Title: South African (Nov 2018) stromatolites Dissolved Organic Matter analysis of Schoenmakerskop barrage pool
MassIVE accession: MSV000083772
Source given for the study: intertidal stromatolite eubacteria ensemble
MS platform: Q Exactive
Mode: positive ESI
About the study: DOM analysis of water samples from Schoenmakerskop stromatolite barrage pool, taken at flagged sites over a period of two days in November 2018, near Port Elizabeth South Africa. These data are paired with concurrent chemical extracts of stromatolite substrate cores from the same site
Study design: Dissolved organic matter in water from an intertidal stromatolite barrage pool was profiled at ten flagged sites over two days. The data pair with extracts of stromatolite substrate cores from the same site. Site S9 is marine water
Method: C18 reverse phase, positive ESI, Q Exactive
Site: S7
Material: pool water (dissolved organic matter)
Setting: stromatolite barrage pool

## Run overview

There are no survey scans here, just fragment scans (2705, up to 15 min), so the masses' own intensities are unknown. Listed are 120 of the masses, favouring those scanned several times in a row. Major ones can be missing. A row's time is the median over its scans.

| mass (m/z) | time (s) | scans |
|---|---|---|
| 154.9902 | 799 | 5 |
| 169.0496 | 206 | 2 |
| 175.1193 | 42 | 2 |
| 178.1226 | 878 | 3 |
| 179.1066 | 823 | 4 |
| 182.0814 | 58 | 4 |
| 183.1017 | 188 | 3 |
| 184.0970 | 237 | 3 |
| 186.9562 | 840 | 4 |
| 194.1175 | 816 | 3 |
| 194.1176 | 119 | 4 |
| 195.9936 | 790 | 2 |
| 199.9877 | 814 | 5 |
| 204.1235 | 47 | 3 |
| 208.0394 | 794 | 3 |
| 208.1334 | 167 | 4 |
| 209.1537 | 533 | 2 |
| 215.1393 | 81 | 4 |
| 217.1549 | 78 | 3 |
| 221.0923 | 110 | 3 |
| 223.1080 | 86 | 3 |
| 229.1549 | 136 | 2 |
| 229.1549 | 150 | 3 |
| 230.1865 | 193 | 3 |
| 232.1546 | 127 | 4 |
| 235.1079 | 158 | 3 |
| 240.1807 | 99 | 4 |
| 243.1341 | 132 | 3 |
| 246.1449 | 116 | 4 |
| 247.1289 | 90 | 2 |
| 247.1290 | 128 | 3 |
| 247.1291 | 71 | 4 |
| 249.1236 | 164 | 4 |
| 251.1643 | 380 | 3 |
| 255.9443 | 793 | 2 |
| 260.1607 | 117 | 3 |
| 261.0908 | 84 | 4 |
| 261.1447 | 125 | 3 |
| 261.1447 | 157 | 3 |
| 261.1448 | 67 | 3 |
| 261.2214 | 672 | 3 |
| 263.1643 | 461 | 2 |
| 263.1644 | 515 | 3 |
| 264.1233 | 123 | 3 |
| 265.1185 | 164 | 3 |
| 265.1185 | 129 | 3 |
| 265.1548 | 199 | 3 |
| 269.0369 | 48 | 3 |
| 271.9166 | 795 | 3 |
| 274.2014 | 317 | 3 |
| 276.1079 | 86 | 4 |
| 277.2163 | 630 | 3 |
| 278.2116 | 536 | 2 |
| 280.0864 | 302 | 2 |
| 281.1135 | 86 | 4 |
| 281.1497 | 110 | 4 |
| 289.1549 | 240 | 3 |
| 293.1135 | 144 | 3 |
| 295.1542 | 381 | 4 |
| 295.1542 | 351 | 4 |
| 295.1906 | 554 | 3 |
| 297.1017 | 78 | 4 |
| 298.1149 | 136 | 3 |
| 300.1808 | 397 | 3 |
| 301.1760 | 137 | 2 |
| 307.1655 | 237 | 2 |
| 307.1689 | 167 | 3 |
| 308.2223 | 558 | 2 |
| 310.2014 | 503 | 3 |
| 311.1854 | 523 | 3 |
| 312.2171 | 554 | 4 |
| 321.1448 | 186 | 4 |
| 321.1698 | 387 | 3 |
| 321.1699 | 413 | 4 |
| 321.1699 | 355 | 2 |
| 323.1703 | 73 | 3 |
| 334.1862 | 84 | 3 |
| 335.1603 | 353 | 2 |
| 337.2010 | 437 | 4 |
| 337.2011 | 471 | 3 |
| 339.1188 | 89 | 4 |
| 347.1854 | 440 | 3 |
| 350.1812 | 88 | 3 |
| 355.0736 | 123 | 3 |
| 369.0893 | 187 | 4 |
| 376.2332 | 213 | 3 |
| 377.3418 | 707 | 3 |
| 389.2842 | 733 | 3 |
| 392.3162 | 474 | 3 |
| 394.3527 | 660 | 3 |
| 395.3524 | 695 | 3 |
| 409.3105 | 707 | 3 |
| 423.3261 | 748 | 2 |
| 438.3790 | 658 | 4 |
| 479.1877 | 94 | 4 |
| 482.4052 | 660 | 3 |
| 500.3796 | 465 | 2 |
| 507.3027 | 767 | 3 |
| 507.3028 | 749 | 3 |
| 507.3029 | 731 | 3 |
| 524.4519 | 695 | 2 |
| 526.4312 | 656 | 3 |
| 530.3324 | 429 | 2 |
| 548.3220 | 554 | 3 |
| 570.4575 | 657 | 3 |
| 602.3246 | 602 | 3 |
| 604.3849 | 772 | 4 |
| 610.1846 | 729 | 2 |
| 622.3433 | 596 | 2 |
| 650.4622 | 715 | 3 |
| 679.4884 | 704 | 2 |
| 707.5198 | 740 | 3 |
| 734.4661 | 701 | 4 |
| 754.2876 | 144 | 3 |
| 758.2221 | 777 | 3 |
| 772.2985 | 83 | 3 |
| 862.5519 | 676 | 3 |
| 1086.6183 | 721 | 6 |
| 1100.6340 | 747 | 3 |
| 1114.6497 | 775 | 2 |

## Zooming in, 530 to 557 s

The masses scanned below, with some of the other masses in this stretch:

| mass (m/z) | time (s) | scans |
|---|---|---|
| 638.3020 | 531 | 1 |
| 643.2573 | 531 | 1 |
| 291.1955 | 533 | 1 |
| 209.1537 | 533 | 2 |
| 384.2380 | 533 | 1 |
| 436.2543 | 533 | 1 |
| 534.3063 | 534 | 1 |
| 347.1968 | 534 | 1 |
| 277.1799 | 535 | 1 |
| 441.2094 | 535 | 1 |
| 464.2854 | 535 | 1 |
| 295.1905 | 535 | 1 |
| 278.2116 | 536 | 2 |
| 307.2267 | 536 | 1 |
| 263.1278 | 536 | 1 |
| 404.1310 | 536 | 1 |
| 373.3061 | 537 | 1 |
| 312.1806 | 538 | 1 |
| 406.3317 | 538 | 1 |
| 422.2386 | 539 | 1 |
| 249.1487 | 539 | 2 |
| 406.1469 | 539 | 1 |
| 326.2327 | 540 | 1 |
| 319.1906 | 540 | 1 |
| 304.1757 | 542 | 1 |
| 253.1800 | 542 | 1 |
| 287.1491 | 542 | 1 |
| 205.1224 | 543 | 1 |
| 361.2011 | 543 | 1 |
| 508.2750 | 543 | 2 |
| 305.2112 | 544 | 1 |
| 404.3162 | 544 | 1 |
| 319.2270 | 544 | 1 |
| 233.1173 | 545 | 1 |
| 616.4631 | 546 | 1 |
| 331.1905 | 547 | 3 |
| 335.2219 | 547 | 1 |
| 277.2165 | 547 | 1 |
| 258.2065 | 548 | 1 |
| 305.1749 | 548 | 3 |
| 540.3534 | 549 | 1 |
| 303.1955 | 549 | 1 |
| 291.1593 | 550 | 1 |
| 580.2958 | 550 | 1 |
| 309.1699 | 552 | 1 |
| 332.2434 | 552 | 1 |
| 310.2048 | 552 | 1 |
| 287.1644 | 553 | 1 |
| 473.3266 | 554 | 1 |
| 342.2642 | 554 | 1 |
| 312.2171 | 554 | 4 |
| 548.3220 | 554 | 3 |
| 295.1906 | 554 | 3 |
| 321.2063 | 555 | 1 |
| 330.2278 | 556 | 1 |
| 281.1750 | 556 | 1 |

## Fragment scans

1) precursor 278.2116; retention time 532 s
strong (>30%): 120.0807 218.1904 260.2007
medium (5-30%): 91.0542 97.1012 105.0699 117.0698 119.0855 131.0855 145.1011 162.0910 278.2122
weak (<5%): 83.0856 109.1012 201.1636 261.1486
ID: Likely formula C17H27NO2 ([M+H]+, ion C17H28NO2+). Confidence 0.99.
Assigned peaks: m/z 83.0856 C6H11+; m/z 91.0542 C7H7+; m/z 97.1012 C7H13+; m/z 105.0699 C8H9+; m/z 109.1012 C8H13+; m/z 117.0698 C9H9+; m/z 119.0855 C9H11+; m/z 120.0807 C8H10N+; m/z 131.0855 C10H11+; m/z 162.0910 C10H12NO+; m/z 218.1904 C15H24N+ (loss of C2H4O2); m/z 260.2007 C17H26NO+ (loss of H2O); m/z 278.2122 C17H28NO2+ precursor
Chance of each structure for C17H27NO2 [M+H]+: CCCCCCC(O)C(Cc1ccccc1)NC(C)=O (in silico) 0.12; something else 0.88

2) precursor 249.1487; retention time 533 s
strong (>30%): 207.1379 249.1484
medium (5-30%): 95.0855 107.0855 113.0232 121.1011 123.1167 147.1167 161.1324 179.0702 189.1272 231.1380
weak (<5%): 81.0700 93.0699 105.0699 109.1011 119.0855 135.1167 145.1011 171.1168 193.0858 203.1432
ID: Ion formula C15H21O3+; adduct and structure open. Confidence 1.00.
Assigned peaks: m/z 81.0700 C6H9+; m/z 93.0699 C7H9+; m/z 95.0855 C7H11+; m/z 105.0699 C8H9+; m/z 107.0855 C8H11+; m/z 109.1011 C8H13+; m/z 113.0232 C5H5O3+; m/z 119.0855 C9H11+; m/z 123.1167 C9H15+; m/z 135.1167 C10H15+; m/z 147.1167 C11H15+; m/z 161.1324 C12H17+ (loss of C3H4O3); m/z 171.1168 C13H15+ (loss of C2H6O3); m/z 179.0702 C10H11O3+ (loss of C5H10); m/z 189.1272 C13H17O+ (loss of C2H4O2); m/z 193.0858 C11H13O3+ (loss of C4H8); m/z 203.1432 C14H19O+ (loss of CH2O2); m/z 207.1379 C13H19O2+ (loss of C2H2O); m/z 231.1380 C15H19O2+ (loss of H2O); m/z 249.1484 C15H21O3+ precursor

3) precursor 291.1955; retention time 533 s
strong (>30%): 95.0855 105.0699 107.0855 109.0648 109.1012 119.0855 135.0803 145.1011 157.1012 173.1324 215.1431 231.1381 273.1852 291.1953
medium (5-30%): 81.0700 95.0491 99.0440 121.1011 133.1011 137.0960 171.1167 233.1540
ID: Ion formula C18H27O3+; adduct and structure open. Confidence 1.00.
Assigned peaks: m/z 81.0700 C6H9+; m/z 95.0491 C6H7O+; m/z 95.0855 C7H11+; m/z 99.0440 C5H7O2+; m/z 105.0699 C8H9+; m/z 107.0855 C8H11+; m/z 109.0648 C7H9O+; m/z 109.1012 C8H13+; m/z 119.0855 C9H11+; m/z 135.0803 C9H11O+; m/z 137.0960 C9H13O+; m/z 157.1012 C12H13+; m/z 171.1167 C13H15+; m/z 173.1324 C13H17+; m/z 215.1431 C15H19O+ (loss of C3H8O2); m/z 231.1381 C15H19O2+ (loss of C3H8O); m/z 233.1540 C15H21O2+ (loss of C3H6O); m/z 273.1852 C18H25O2+ (loss of H2O); m/z 291.1953 C18H27O3+ precursor

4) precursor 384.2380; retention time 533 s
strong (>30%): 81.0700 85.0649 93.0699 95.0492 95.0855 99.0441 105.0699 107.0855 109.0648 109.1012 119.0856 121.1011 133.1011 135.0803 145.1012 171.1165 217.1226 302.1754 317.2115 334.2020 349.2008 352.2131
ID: Ion formula C20H34NO6+; adduct and structure open. Confidence 0.97.
Assigned peaks: m/z 81.0700 C6H9+; m/z 85.0649 C5H9O+; m/z 93.0699 C7H9+; m/z 95.0492 C6H7O+; m/z 95.0855 C7H11+; m/z 99.0441 C5H7O2+; m/z 105.0699 C8H9+; m/z 107.0855 C8H11+; m/z 109.0648 C7H9O+; m/z 109.1012 C8H13+; m/z 119.0856 C9H11+; m/z 135.0803 C9H11O+; m/z 171.1165 C13H15+; m/z 302.1754 C18H24NO3+; m/z 334.2020 C19H28NO4+; m/z 349.2008 C20H29O5+ (loss of H2O + NH3)

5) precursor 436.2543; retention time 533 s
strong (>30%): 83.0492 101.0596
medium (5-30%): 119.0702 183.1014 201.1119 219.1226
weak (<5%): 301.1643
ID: Likely formula C20H34O9 ([M+NH4]+, ion C20H38NO9+). Confidence 0.99.
Assigned peaks: m/z 83.0492 C5H7O+; m/z 101.0596 C5H9O2+; m/z 119.0702 C5H11O3+; m/z 183.1014 C10H15O3+; m/z 201.1119 C10H17O4+; m/z 219.1226 C10H19O5+

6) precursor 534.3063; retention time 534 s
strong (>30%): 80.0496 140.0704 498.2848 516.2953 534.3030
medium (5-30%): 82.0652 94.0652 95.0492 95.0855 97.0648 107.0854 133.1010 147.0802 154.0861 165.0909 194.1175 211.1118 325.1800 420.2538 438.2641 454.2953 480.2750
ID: Likely formula C29H43NO8 ([M+H]+, ion C29H44NO8+). Confidence 0.81.
Assigned peaks: m/z 80.0496 C5H6N+; m/z 82.0652 C5H8N+; m/z 94.0652 C6H8N+; m/z 95.0492 C6H7O+; m/z 95.0855 C7H11+; m/z 97.0648 C6H9O+; m/z 107.0854 C8H11+; m/z 140.0704 C7H10NO2+; m/z 147.0802 C10H11O+; m/z 154.0861 C8H12NO2+; m/z 165.0909 C10H13O2+; m/z 194.1175 C11H16NO2+; m/z 211.1118 C15H15O+; m/z 325.1800 C21H25O3+; m/z 420.2538 C27H34NO3+; m/z 438.2641 C27H36NO4+; m/z 454.2953 C28H40NO4+ (loss of CH4O4); m/z 480.2750 C29H38NO5+ (loss of 3 H2O); m/z 498.2848 C29H40NO6+ (loss of 2 H2O); m/z 516.2953 C29H42NO7+ (loss of H2O); m/z 534.3030 C29H44NO8+ precursor

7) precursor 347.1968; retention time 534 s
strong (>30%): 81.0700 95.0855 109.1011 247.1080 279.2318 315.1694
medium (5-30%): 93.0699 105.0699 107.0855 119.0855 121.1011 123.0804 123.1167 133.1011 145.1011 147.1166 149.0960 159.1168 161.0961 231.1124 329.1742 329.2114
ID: Losses from the precursor: CH4O to 315.1694. Small ions: 159.1168 C12H15+, 149.0960 C10H13O+, 147.1166 C11H15+, 123.1167 C9H15+, 119.0855 C9H11+, 109.1011 C8H13+, 107.0855 C8H11+, 105.0699 C8H9+, 95.0855 C7H11+, 93.0699 C7H9+, 81.0700 C6H9+. Candidate ion formulas, none certain: C19H27N2O4+, score 0.42. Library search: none.

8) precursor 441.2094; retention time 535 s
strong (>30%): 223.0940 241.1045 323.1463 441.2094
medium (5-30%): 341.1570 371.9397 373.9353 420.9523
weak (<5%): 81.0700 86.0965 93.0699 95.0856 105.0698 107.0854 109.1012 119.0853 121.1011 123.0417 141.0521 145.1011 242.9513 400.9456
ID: Elutes with scan 5, and the two masses fit one molecule, C20H34O9, as [M+NH4]+ there and [M+Na]+ here. That would make the ion C20H34NaO9+.
Assigned peaks: m/z 81.0700 C6H9+; m/z 93.0699 C7H9+; m/z 95.0856 C7H11+; m/z 105.0698 C8H9+; m/z 107.0854 C8H11+; m/z 109.1012 C8H13+; m/z 119.0853 C9H11+; m/z 123.0417 C5H8NaO2+; m/z 141.0521 C5H10NaO3+; m/z 223.0940 C10H16NaO4+; m/z 241.1045 C10H18NaO5+; m/z 323.1463 C15H24NaO6+; m/z 341.1570 C15H26NaO7+; m/z 441.2094 C20H34NaO9+ precursor

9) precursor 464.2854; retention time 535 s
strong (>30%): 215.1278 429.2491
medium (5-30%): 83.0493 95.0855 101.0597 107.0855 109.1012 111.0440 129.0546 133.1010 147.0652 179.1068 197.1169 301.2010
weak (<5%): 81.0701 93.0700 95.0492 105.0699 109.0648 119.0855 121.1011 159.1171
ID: Likely formula C22H38O9 ([M+NH4]+, ion C22H42NO9+). Confidence 0.96.
Assigned peaks: m/z 81.0701 C6H9+; m/z 83.0493 C5H7O+; m/z 93.0700 C7H9+; m/z 95.0492 C6H7O+; m/z 95.0855 C7H11+; m/z 101.0597 C5H9O2+; m/z 105.0699 C8H9+; m/z 107.0855 C8H11+; m/z 109.0648 C7H9O+; m/z 109.1012 C8H13+; m/z 111.0440 C6H7O2+; m/z 119.0855 C9H11+; m/z 129.0546 C6H9O3+; m/z 147.0652 C6H11O4+; m/z 179.1068 C11H15O2+; m/z 197.1169 C11H17O3+; m/z 215.1278 C11H19O4+; m/z 301.2010 C16H29O5+; m/z 429.2491 C22H37O8+ (loss of H2O + NH3)

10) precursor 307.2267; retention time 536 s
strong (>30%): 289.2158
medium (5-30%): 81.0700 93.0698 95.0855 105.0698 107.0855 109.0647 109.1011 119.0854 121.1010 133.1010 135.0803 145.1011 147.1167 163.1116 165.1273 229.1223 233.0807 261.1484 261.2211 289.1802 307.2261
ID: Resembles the [M+H]+ spectrum of 8-[3-oxo-2-[(E)-pent-2-enyl]cyclopenten-1-yl]octanoic acid (CCC=CCC1=C(CCCCCCCC(=O)O)CCC1=O, m/z 293.2111); the precursor differs by +CH2. Formula C19H30O3, [M+H]+. The link is tentative.
Assigned peaks: m/z 81.0700 C6H9+; m/z 93.0698 C7H9+; m/z 95.0855 C7H11+; m/z 105.0698 C8H9+; m/z 107.0855 C8H11+; m/z 109.0647 C7H9O+; m/z 109.1011 C8H13+; m/z 119.0854 C9H11+; m/z 135.0803 C9H11O+; m/z 147.1167 C11H15+; m/z 163.1116 C11H15O+; m/z 261.2211 C18H29O+ (loss of CH2O2); m/z 289.2158 C19H29O2+ (loss of H2O); m/z 307.2261 C19H31O3+ precursor

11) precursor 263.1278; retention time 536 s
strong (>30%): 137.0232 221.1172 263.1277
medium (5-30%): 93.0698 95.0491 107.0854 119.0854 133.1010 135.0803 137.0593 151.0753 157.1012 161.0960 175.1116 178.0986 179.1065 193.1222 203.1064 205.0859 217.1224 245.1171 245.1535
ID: Ion formula C15H19O4+; adduct and structure open. Confidence 1.00.
Assigned peaks: m/z 93.0698 C7H9+; m/z 95.0491 C6H7O+; m/z 107.0854 C8H11+; m/z 119.0854 C9H11+; m/z 135.0803 C9H11O+; m/z 137.0232 C7H5O3+; m/z 137.0593 C8H9O2+; m/z 151.0753 C9H11O2+; m/z 157.1012 C12H13+; m/z 161.0960 C11H13O+; m/z 175.1116 C12H15O+ (loss of C3H4O3); m/z 179.1065 C11H15O2+ (loss of C4H4O2); m/z 193.1222 C12H17O2+ (loss of C3H2O2); m/z 203.1064 C13H15O2+ (loss of C2H4O2); m/z 205.0859 C12H13O3+ (loss of C3H6O); m/z 217.1224 C14H17O2+ (loss of CH2O2); m/z 221.1172 C13H17O3+ (loss of C2H2O); m/z 245.1171 C15H17O3+ (loss of H2O); m/z 263.1277 C15H19O4+ precursor

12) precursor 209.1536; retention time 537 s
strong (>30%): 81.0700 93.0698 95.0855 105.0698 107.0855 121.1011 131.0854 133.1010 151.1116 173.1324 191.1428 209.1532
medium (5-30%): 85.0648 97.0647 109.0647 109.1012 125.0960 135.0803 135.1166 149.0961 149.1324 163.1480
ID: Ion formula C13H21O2+; adduct and structure open. Confidence 1.00.
Assigned peaks: m/z 81.0700 C6H9+; m/z 85.0648 C5H9O+; m/z 93.0698 C7H9+; m/z 95.0855 C7H11+; m/z 97.0647 C6H9O+; m/z 105.0698 C8H9+; m/z 107.0855 C8H11+; m/z 109.0647 C7H9O+; m/z 109.1012 C8H13+; m/z 125.0960 C8H13O+ (loss of C5H8O); m/z 131.0854 C10H11+; m/z 135.0803 C9H11O+ (loss of C4H10O); m/z 135.1166 C10H15+ (loss of C3H6O2); m/z 149.0961 C10H13O+ (loss of C3H8O); m/z 149.1324 C11H17+ (loss of C2H4O2); m/z 151.1116 C10H15O+ (loss of C3H6O); m/z 163.1480 C12H19+ (loss of CH2O2); m/z 173.1324 C13H17+ (loss of 2 H2O); m/z 191.1428 C13H19O+ (loss of H2O); m/z 209.1532 C13H21O2+ precursor

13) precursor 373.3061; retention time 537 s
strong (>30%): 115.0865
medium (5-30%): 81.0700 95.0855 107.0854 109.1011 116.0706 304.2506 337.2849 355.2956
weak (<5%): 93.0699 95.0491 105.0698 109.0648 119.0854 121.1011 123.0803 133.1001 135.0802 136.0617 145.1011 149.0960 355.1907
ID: Likely formula C20H40N2O4 ([M+H]+, ion C20H41N2O4+). Confidence 0.95. Class: Carboxylic acids and derivatives.
Assigned peaks: m/z 81.0700 C6H9+; m/z 95.0855 C7H11+; m/z 105.0698 C8H9+; m/z 107.0854 C8H11+; m/z 109.1011 C8H13+; m/z 115.0865 C5H11N2O+; m/z 116.0706 C5H10NO2+; m/z 119.0854 C9H11+; m/z 337.2849 C20H37N2O2+ (loss of 2 H2O); m/z 355.2956 C20H39N2O3+ (loss of H2O)

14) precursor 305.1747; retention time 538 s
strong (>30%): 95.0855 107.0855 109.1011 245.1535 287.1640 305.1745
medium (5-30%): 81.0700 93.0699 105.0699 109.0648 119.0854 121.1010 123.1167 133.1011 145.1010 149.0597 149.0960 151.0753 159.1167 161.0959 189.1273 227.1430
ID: Ion formula C18H25O4+; adduct and structure open. Confidence 1.00.
Assigned peaks: m/z 81.0700 C6H9+; m/z 93.0699 C7H9+; m/z 95.0855 C7H11+; m/z 105.0699 C8H9+; m/z 107.0855 C8H11+; m/z 109.0648 C7H9O+; m/z 109.1011 C8H13+; m/z 119.0854 C9H11+; m/z 123.1167 C9H15+; m/z 149.0597 C9H9O2+; m/z 149.0960 C10H13O+; m/z 151.0753 C9H11O2+; m/z 159.1167 C12H15+; m/z 161.0959 C11H13O+; m/z 189.1273 C13H17O+; m/z 227.1430 C16H19O+ (loss of C2H6O3); m/z 245.1535 C16H21O2+ (loss of C2H4O2); m/z 287.1640 C18H23O3+ (loss of H2O); m/z 305.1745 C18H25O4+ precursor

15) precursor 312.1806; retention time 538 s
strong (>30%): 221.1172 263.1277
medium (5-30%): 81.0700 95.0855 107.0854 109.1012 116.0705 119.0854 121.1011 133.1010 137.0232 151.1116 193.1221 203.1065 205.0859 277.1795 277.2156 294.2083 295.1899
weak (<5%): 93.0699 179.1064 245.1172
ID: Likely formula C16H22O5 ([M+NH4]+, ion C16H26NO5+). Confidence 0.89.
Assigned peaks: m/z 81.0700 C6H9+; m/z 93.0699 C7H9+; m/z 95.0855 C7H11+; m/z 107.0854 C8H11+; m/z 109.1012 C8H13+; m/z 119.0854 C9H11+; m/z 137.0232 C7H5O3+; m/z 151.1116 C10H15O+; m/z 179.1064 C11H15O2+; m/z 193.1221 C12H17O2+; m/z 203.1065 C13H15O2+; m/z 221.1172 C13H17O3+ (loss of C3H9NO2); m/z 245.1172 C15H17O3+; m/z 263.1277 C15H19O4+

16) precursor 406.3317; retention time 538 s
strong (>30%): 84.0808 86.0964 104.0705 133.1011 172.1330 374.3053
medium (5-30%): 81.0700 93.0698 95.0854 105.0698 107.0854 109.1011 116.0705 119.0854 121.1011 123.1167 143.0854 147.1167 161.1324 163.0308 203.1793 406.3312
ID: Ion formula C25H44NO3+; adduct and structure open. Confidence 0.97.
Assigned peaks: m/z 81.0700 C6H9+; m/z 84.0808 C5H10N+; m/z 86.0964 C5H12N+; m/z 93.0698 C7H9+; m/z 95.0854 C7H11+; m/z 104.0705 C4H10NO2+; m/z 105.0698 C8H9+; m/z 107.0854 C8H11+; m/z 109.1011 C8H13+; m/z 116.0705 C5H10NO2+; m/z 119.0854 C9H11+; m/z 123.1167 C9H15+; m/z 143.0854 C11H11+; m/z 147.1167 C11H15+; m/z 161.1324 C12H17+; m/z 172.1330 C9H18NO2+; m/z 203.1793 C15H23+; m/z 374.3053 C24H40NO2+ (loss of CH4O); m/z 406.3312 C25H44NO3+ precursor

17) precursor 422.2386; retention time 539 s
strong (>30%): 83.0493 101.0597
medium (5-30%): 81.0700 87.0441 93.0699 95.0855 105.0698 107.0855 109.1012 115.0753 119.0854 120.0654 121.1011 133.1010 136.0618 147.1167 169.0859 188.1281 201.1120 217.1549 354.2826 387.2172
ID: Ion formula probably C19H36NO9+. Confidence 0.62.
Assigned peaks: m/z 81.0700 C6H9+; m/z 83.0493 C5H7O+; m/z 87.0441 C4H7O2+; m/z 93.0699 C7H9+; m/z 95.0855 C7H11+; m/z 101.0597 C5H9O2+; m/z 105.0698 C8H9+; m/z 107.0855 C8H11+; m/z 109.1012 C8H13+; m/z 115.0753 C6H11O2+; m/z 119.0854 C9H11+; m/z 147.1167 C11H15+; m/z 169.0859 C9H13O3+; m/z 188.1281 C9H18NO3+; m/z 201.1120 C10H17O4+

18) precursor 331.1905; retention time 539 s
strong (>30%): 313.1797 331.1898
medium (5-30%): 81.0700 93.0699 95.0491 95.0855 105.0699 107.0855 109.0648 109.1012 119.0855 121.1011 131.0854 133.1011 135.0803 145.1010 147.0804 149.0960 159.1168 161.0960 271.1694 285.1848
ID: Ion formula C20H27O4+; adduct and structure open. Confidence 0.99.
Assigned peaks: m/z 81.0700 C6H9+; m/z 93.0699 C7H9+; m/z 95.0491 C6H7O+; m/z 95.0855 C7H11+; m/z 105.0699 C8H9+; m/z 107.0855 C8H11+; m/z 109.0648 C7H9O+; m/z 109.1012 C8H13+; m/z 119.0855 C9H11+; m/z 131.0854 C10H11+; m/z 135.0803 C9H11O+; m/z 147.0804 C10H11O+; m/z 149.0960 C10H13O+; m/z 159.1168 C12H15+; m/z 161.0960 C11H13O+; m/z 271.1694 C18H23O2+ (loss of C2H4O2); m/z 285.1848 C19H25O2+ (loss of CH2O2); m/z 313.1797 C20H25O3+ (loss of H2O); m/z 331.1898 C20H27O4+ precursor

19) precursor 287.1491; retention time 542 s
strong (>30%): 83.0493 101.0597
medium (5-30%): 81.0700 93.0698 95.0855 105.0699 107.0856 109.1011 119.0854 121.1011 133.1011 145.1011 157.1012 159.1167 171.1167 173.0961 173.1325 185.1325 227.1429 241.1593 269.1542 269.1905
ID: Ion formula probably C14H23O6+. Another ion of the same compound would help confirm this. Confidence 0.67.
Assigned peaks: m/z 81.0700 C6H9+; m/z 83.0493 C5H7O+; m/z 93.0698 C7H9+; m/z 95.0855 C7H11+; m/z 101.0597 C5H9O2+; m/z 105.0699 C8H9+; m/z 107.0856 C8H11+; m/z 109.1011 C8H13+; m/z 119.0854 C9H11+; m/z 157.1012 C12H13+; m/z 159.1167 C12H15+; m/z 171.1167 C13H15+; m/z 173.0961 C12H13O+; m/z 173.1325 C13H17+

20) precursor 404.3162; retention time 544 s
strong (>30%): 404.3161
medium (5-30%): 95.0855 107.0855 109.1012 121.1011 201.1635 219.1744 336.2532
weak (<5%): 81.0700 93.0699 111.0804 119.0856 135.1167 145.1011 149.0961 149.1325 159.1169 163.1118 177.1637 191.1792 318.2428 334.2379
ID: Ion formula C25H42NO3+; adduct and structure open. Confidence 0.99.
Assigned peaks: m/z 81.0700 C6H9+; m/z 93.0699 C7H9+; m/z 95.0855 C7H11+; m/z 107.0855 C8H11+; m/z 109.1012 C8H13+; m/z 111.0804 C7H11O+; m/z 119.0856 C9H11+; m/z 135.1167 C10H15+; m/z 149.0961 C10H13O+; m/z 149.1325 C11H17+; m/z 159.1169 C12H15+; m/z 163.1118 C11H15O+; m/z 177.1637 C13H21+; m/z 191.1792 C14H23+; m/z 201.1635 C15H21+; m/z 219.1744 C15H23O+; m/z 318.2428 C20H32NO2+ (loss of C5H10O); m/z 334.2379 C20H32NO3+ (loss of C5H10); m/z 336.2532 C20H34NO3+ (loss of C5H8); m/z 404.3161 C25H42NO3+ precursor

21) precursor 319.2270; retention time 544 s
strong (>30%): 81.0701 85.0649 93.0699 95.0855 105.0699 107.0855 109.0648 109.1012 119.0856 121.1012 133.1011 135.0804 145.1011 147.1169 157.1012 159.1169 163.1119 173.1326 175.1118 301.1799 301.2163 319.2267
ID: Likely formula C20H30O3 ([M+H]+, ion C20H31O3+). Confidence 0.84.
Assigned peaks: m/z 81.0701 C6H9+; m/z 85.0649 C5H9O+; m/z 93.0699 C7H9+; m/z 95.0855 C7H11+; m/z 105.0699 C8H9+; m/z 107.0855 C8H11+; m/z 109.0648 C7H9O+; m/z 109.1012 C8H13+; m/z 119.0856 C9H11+; m/z 135.0804 C9H11O+; m/z 147.1169 C11H15+; m/z 157.1012 C12H13+; m/z 159.1169 C12H15+; m/z 163.1119 C11H15O+; m/z 173.1326 C13H17+; m/z 175.1118 C12H15O+; m/z 301.2163 C20H29O2+ (loss of H2O); m/z 319.2267 C20H31O3+ precursor

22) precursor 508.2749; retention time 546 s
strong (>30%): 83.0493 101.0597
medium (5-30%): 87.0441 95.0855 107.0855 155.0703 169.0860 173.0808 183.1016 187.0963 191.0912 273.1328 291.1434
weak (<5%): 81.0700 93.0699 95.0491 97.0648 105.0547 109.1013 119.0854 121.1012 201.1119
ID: Likely formula C23H38O11 ([M+NH4]+, ion C23H42NO11+). Confidence 0.99.
Assigned peaks: m/z 83.0493 C5H7O+; m/z 87.0441 C4H7O2+; m/z 95.0491 C6H7O+; m/z 95.0855 C7H11+; m/z 97.0648 C6H9O+; m/z 101.0597 C5H9O2+; m/z 105.0547 C4H9O3+; m/z 107.0855 C8H11+; m/z 109.1013 C8H13+; m/z 155.0703 C8H11O3+; m/z 169.0860 C9H13O3+; m/z 173.0808 C8H13O4+; m/z 183.1016 C10H15O3+; m/z 187.0963 C9H15O4+; m/z 191.0912 C8H15O5+; m/z 201.1119 C10H17O4+; m/z 273.1328 C13H21O6+; m/z 291.1434 C13H23O7+

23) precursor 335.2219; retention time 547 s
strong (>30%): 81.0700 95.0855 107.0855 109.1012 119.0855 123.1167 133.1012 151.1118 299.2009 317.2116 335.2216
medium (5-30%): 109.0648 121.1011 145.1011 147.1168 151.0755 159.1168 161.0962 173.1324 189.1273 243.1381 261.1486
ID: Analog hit: 6-Oxocativic acid | CC1=CC(=O)C2C(C)(C)CCCC2(C)C1CCC(C)CC(=O)O | [M+H]+ | delta +13.9793 | +O -H2. Formula C20H30O4, [M+H]+. Treat the relationship as a lead only.
Assigned peaks: m/z 81.0700 C6H9+; m/z 95.0855 C7H11+; m/z 107.0855 C8H11+; m/z 109.0648 C7H9O+; m/z 109.1012 C8H13+; m/z 119.0855 C9H11+; m/z 123.1167 C9H15+; m/z 147.1168 C11H15+; m/z 151.0755 C9H11O2+; m/z 151.1118 C10H15O+; m/z 159.1168 C12H15+; m/z 161.0962 C11H13O+; m/z 173.1324 C13H17+; m/z 189.1273 C13H17O+; m/z 261.1486 C16H21O3+ (loss of C4H10O); m/z 299.2009 C20H27O2+ (loss of 2 H2O); m/z 317.2116 C20H29O3+ (loss of H2O); m/z 335.2216 C20H31O4+ precursor

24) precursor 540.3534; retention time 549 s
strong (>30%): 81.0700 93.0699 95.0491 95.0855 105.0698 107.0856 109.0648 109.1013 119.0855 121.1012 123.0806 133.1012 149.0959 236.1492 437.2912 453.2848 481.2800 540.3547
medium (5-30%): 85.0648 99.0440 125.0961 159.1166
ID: Ion formula C29H50NO8+; adduct and structure open. Confidence 0.91.
Assigned peaks: m/z 81.0700 C6H9+; m/z 85.0648 C5H9O+; m/z 93.0699 C7H9+; m/z 95.0491 C6H7O+; m/z 95.0855 C7H11+; m/z 99.0440 C5H7O2+; m/z 105.0698 C8H9+; m/z 107.0856 C8H11+; m/z 109.0648 C7H9O+; m/z 109.1013 C8H13+; m/z 119.0855 C9H11+; m/z 125.0961 C8H13O+; m/z 149.0959 C10H13O+; m/z 159.1166 C12H15+; m/z 236.1492 C10H22NO5+; m/z 437.2912 C25H41O6+; m/z 453.2848 C25H41O7+ (loss of C4H9NO); m/z 481.2800 C26H41O8+ (loss of C3H9N); m/z 540.3547 C29H50NO8+ precursor

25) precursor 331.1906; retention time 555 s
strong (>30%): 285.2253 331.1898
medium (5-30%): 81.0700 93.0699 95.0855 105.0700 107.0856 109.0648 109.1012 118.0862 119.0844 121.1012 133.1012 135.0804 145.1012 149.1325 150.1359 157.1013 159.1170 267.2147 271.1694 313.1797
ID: Ion formula C20H27O4+; adduct and structure open. Confidence 0.99.
Assigned peaks: m/z 81.0700 C6H9+; m/z 93.0699 C7H9+; m/z 95.0855 C7H11+; m/z 105.0700 C8H9+; m/z 107.0856 C8H11+; m/z 109.0648 C7H9O+; m/z 109.1012 C8H13+; m/z 135.0804 C9H11O+; m/z 149.1325 C11H17+; m/z 157.1013 C12H13+; m/z 159.1170 C12H15+; m/z 271.1694 C18H23O2+ (loss of C2H4O2); m/z 313.1797 C20H25O3+ (loss of H2O); m/z 331.1898 C20H27O4+ precursor

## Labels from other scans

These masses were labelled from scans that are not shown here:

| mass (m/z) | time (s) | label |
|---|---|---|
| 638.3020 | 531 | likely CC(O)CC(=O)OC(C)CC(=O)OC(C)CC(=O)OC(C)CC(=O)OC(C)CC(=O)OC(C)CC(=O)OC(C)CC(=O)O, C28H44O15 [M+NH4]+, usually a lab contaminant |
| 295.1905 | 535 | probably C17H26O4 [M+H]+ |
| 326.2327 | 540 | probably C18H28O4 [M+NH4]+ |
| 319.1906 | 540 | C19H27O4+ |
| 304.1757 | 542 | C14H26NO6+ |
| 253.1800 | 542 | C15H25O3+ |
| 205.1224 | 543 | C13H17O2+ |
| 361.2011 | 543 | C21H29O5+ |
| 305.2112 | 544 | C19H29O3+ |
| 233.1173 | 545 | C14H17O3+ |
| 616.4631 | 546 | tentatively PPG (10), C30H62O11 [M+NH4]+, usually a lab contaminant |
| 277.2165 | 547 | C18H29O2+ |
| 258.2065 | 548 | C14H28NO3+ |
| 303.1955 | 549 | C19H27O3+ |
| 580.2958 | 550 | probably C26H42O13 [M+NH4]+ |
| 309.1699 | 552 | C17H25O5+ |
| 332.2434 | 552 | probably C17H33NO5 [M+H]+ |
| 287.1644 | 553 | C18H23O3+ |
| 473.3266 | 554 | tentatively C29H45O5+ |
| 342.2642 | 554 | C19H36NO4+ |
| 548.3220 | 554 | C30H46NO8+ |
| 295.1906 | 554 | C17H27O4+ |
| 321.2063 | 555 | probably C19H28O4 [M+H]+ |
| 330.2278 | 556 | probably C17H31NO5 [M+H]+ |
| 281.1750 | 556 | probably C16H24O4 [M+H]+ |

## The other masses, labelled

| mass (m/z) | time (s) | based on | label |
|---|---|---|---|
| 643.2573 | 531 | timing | probably [M+Na]+ of the molecule that gives 638.3020 (C28H44O15), usually a lab contaminant |
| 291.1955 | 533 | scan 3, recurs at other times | C18H27O3+ (perhaps background, or a peak's tail) |
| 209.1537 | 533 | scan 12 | C13H21O2+ |
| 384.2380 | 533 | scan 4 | C20H34NO6+ |
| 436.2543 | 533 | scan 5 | probably C20H34O9 [M+NH4]+ |
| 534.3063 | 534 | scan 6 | probably C29H43NO8 [M+H]+ |
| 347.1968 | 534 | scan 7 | unassigned |
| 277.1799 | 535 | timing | probably [M+H-H2O]+ of the molecule that gives 295.1905 (C17H26O4) |
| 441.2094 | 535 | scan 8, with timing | probably [M+Na]+ of the molecule that gives 436.2543 (C20H34O9) |
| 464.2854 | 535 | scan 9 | probably C22H38O9 [M+NH4]+ |
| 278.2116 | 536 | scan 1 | probably C17H27NO2 [M+H]+ |
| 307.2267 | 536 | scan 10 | probably C19H30O3 [M+H]+ |
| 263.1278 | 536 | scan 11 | C15H19O4+ |
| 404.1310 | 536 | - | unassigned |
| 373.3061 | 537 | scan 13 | probably C20H40N2O4 [M+H]+ |
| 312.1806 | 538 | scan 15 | probably C16H22O5 [M+NH4]+ |
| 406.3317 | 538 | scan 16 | C25H44NO3+ |
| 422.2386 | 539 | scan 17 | tentatively C19H36NO9+ |
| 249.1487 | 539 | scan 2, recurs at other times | C15H21O3+ (perhaps background, or a peak's tail) |
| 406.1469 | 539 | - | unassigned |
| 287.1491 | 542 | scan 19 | tentatively C14H23O6+ |
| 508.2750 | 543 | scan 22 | probably C23H38O11 [M+NH4]+ |
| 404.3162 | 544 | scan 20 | C25H42NO3+ |
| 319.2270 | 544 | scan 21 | probably C20H30O3 [M+H]+ |
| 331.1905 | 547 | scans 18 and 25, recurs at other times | C20H27O4+ (perhaps background, or a peak's tail) |
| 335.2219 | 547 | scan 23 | probably C20H30O4 [M+H]+ |
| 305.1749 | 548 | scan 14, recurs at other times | C18H25O4+ (perhaps background, or a peak's tail) |
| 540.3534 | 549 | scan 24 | C29H50NO8+ |
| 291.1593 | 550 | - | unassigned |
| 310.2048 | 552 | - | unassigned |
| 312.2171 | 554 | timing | probably [M+H-H2O]+ of the molecule that gives 330.2278 (C17H31NO5) |

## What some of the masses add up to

- At 531 s, 2 masses probably come from one molecule, likely CC(O)CC(=O)OC(C)CC(=O)OC(C)CC(=O)OC(C)CC(=O)OC(C)CC(=O)OC(C)CC(=O)OC(C)CC(=O)O (C28H44O15), usually a lab contaminant: 638.3020 [M+NH4]+ and 643.2573 [M+Na]+.
- At 533 s, 2 masses probably come from one molecule, C20H34O9: 436.2543 [M+NH4]+ and 441.2094 [M+Na]+.
- At 535 s, 2 masses probably come from one molecule, C17H26O4: 295.1905 [M+H]+ and 277.1799 [M+H-H2O]+.
- At 556 s, 2 masses probably come from one molecule, C17H31NO5: 330.2278 [M+H]+ and 312.2171 [M+H-H2O]+.